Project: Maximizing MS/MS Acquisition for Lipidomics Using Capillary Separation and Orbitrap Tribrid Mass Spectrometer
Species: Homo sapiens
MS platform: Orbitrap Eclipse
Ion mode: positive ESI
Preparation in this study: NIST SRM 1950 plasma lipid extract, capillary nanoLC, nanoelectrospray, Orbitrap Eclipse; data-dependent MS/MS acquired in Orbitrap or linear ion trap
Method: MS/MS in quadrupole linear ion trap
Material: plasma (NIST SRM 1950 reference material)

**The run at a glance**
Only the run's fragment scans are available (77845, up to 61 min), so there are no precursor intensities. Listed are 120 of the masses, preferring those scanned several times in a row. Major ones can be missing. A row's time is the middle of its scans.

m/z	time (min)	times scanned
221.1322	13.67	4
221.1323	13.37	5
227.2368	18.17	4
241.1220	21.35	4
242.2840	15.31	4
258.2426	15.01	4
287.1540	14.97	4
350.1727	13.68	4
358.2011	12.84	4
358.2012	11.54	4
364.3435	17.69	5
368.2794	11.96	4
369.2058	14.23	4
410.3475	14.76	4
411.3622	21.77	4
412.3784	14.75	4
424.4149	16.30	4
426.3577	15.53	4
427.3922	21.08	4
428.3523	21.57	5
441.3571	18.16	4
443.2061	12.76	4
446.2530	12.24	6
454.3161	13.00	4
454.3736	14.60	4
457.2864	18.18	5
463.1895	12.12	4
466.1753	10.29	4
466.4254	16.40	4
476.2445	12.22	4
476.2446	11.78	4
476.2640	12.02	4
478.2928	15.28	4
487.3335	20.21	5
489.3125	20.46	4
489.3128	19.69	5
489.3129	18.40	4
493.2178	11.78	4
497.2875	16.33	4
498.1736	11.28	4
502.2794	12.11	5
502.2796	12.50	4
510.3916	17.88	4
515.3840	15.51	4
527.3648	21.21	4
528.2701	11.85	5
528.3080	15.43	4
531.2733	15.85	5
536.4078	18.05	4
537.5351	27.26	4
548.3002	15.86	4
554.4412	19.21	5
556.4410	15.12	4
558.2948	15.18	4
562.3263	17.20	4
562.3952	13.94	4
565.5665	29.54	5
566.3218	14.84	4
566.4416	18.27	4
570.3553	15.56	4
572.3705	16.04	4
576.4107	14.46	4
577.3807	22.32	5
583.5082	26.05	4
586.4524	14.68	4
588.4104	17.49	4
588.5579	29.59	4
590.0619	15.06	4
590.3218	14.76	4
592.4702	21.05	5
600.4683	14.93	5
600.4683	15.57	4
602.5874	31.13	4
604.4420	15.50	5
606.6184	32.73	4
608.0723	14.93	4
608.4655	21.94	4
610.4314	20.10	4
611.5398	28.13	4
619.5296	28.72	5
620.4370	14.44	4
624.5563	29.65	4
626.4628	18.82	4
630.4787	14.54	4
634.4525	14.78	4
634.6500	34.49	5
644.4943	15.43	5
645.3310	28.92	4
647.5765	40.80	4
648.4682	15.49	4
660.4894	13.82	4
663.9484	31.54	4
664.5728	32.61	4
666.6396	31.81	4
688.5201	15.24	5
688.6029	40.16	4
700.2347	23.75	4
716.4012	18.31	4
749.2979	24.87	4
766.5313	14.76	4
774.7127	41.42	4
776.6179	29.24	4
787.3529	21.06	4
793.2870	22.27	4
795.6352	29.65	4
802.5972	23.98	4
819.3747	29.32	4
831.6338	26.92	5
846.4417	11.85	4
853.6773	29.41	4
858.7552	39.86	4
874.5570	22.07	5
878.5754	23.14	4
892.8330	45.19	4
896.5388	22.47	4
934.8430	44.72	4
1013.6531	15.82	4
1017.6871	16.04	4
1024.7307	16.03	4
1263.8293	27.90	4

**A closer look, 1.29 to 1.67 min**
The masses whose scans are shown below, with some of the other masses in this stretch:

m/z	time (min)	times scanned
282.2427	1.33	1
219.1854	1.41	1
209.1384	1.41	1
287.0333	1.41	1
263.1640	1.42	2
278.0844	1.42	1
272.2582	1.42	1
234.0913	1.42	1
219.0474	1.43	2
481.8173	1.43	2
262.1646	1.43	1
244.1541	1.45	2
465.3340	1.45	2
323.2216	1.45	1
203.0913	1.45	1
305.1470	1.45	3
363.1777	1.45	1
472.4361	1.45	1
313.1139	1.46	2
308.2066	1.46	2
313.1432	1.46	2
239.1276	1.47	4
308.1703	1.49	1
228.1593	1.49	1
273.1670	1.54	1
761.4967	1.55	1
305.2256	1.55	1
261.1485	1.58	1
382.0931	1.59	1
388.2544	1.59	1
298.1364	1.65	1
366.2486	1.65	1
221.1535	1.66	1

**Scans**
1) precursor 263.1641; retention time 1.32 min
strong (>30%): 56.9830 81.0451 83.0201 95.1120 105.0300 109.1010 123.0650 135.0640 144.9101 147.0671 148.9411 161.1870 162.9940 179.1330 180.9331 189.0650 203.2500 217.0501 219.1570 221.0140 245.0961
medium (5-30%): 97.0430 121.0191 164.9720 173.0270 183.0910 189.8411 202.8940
Unassigned.

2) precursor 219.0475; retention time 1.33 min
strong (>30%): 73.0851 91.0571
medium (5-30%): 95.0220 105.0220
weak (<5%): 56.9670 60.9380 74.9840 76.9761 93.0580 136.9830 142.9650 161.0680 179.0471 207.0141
Best ion formula, uncertain: C12H11O2S+. Another ion of the same compound would help confirm this. Some main peaks are unassigned, so the spectrum may be mixed.

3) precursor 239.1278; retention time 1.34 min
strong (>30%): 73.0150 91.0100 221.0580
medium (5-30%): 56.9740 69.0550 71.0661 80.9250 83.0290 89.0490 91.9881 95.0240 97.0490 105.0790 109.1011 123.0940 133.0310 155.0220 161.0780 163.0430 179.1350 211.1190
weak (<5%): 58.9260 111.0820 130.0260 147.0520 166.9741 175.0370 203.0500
Not annotated.

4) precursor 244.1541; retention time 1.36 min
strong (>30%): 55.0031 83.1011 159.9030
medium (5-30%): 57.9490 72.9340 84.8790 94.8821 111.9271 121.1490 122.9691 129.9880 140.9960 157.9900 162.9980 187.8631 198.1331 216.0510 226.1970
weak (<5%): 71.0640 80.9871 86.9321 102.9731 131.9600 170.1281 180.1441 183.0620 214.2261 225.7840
The ion is C12H22NO4+. A better scan would help confirm this. Some main peaks are unassigned, so the spectrum may be mixed.

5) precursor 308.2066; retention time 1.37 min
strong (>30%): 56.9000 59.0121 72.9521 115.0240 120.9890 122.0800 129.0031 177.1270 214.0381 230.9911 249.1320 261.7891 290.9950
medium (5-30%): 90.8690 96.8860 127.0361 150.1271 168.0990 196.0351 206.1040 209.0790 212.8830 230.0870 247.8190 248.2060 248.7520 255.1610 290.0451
Losses from the precursor: C3H9N to 249.1320.

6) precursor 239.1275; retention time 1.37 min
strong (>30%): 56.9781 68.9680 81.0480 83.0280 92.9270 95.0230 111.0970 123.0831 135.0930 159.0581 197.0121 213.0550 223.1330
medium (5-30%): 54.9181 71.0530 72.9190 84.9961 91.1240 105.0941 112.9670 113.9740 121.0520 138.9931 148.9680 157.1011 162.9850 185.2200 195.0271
Unassigned.

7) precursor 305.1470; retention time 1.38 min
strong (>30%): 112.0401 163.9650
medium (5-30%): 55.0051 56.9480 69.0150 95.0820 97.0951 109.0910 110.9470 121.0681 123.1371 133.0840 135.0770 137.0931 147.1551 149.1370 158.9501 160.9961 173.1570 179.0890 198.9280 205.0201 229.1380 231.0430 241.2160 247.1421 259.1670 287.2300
Best ion formula, uncertain: C14H22N2NaO4+. Another ion of the same compound would help confirm this. Some main peaks are unassigned, so the spectrum may be mixed.

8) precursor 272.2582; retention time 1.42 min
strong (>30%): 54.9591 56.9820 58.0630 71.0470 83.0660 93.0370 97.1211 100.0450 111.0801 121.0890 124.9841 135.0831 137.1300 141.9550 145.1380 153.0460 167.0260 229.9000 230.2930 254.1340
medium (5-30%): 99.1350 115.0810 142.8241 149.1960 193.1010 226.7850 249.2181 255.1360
Best ion formula, uncertain: C16H34NO2+. Some main peaks are unassigned, so the spectrum may be mixed.

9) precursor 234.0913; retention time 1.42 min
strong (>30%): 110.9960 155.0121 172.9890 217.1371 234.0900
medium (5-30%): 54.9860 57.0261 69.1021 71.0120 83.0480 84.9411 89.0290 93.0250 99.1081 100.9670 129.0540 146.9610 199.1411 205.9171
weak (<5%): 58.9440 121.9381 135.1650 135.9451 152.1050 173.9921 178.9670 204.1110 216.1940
No confident match or formula.

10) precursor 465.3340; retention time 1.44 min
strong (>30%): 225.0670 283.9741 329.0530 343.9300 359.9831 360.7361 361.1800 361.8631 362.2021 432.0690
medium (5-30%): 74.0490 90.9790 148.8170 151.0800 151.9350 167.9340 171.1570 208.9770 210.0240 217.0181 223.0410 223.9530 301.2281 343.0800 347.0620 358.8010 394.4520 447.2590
Best ion formula, uncertain: C26H50KO4+. Another ion of the same compound would help confirm this. Some main peaks are unassigned, so the spectrum may be mixed.

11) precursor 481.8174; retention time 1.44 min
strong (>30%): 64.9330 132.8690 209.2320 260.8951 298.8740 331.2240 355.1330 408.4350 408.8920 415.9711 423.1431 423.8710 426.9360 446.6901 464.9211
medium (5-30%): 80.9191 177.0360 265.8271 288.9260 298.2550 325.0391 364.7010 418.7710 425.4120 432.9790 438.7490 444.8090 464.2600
Reads as inorganic or metal-containing ion.

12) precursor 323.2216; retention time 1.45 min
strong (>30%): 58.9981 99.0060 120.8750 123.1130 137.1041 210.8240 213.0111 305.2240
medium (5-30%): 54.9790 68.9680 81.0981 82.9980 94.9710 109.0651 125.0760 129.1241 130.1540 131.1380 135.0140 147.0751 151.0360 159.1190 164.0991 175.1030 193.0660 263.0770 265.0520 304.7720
Unassigned.

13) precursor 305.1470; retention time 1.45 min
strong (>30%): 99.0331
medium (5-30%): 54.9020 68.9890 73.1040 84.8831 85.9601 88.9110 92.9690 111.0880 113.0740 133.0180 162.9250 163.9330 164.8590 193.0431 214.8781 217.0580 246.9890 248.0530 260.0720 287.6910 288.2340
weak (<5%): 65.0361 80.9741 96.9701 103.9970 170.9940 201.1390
Best ion formula, uncertain: C14H22N2NaO4+. Another ion of the same compound would help confirm this. Some main peaks are unassigned, so the spectrum may be mixed.

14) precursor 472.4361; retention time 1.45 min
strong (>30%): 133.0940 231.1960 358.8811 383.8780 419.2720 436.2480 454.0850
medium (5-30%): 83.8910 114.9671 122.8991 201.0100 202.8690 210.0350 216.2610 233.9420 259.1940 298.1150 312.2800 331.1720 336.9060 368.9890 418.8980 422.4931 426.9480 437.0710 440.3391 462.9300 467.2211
Best ion formula, uncertain: C28H58NO4+. Some main peaks are unassigned, so the spectrum may be mixed.

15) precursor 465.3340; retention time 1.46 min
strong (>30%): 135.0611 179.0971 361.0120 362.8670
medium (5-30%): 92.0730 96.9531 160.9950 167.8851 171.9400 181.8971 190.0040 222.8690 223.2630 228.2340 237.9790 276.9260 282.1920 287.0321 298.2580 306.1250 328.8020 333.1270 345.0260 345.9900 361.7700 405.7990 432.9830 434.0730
Best ion formula, uncertain: C26H50KO4+. Another ion of the same compound would help confirm this. Some main peaks are unassigned, so the spectrum may be mixed.

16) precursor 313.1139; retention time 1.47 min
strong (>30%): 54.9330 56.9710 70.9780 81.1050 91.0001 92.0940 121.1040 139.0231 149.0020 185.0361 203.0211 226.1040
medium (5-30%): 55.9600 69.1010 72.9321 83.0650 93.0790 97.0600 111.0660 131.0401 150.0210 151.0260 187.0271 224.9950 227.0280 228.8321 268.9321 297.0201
No confident match or formula.

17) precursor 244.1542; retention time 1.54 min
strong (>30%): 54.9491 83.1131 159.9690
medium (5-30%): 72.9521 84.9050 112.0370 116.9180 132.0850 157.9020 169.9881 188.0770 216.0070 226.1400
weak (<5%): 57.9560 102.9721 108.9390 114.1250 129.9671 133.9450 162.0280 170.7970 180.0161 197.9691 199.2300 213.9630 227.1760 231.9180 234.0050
Best ion formula, uncertain: C12H22NO4+. Some main peaks are unassigned, so the spectrum may be mixed.

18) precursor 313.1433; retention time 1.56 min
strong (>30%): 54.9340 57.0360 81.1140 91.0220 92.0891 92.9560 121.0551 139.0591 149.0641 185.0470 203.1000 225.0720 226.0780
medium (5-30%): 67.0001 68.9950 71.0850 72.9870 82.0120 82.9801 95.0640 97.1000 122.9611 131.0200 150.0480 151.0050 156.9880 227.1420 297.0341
Losses from the precursor: C3H2O3 to 227.1420.

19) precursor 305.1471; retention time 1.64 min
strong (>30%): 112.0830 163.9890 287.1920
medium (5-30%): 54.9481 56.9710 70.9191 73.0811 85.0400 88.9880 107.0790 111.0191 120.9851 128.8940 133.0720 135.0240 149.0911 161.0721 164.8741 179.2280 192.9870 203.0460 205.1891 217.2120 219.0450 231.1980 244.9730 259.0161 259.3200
Best ion formula, uncertain: C14H22N2NaO4+. Another ion of the same compound would help confirm this. Some main peaks are unassigned, so the spectrum may be mixed.

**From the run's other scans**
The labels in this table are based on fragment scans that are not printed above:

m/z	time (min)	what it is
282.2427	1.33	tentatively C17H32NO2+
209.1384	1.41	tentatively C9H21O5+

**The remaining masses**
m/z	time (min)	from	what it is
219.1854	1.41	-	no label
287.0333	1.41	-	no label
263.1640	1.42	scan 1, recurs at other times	no label (perhaps background, or a peak's tail)
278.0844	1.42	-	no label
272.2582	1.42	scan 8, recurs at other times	tentatively C16H34NO2+ (the spectrum may be mixed) (perhaps background, or a peak's tail)
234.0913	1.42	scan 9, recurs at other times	no label (perhaps background, or a peak's tail)
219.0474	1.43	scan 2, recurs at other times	tentatively C12H11O2S+ (the spectrum may be mixed) (perhaps background, or a peak's tail)
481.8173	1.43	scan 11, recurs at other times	probably an inorganic or metal-containing ion (perhaps background, or a peak's tail)
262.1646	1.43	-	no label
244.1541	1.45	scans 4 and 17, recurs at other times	probably C12H22NO4+ (the spectrum may be mixed) (perhaps background, or a peak's tail)
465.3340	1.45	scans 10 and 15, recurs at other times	tentatively C26H50KO4+ (the spectrum may be mixed) (perhaps background, or a peak's tail)
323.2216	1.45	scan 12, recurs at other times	no label (perhaps background, or a peak's tail)
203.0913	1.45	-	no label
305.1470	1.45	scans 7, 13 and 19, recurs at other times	tentatively C14H22N2NaO4+ (the spectrum may be mixed) (perhaps background, or a peak's tail)
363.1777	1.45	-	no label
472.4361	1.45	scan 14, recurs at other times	tentatively C28H58NO4+ (the spectrum may be mixed) (perhaps background, or a peak's tail)
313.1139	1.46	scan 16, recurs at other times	no label (perhaps background, or a peak's tail)
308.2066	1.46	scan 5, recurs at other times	no label (perhaps background, or a peak's tail)
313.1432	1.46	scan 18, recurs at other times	no label (perhaps background, or a peak's tail)
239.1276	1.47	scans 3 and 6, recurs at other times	no label (perhaps background, or a peak's tail)
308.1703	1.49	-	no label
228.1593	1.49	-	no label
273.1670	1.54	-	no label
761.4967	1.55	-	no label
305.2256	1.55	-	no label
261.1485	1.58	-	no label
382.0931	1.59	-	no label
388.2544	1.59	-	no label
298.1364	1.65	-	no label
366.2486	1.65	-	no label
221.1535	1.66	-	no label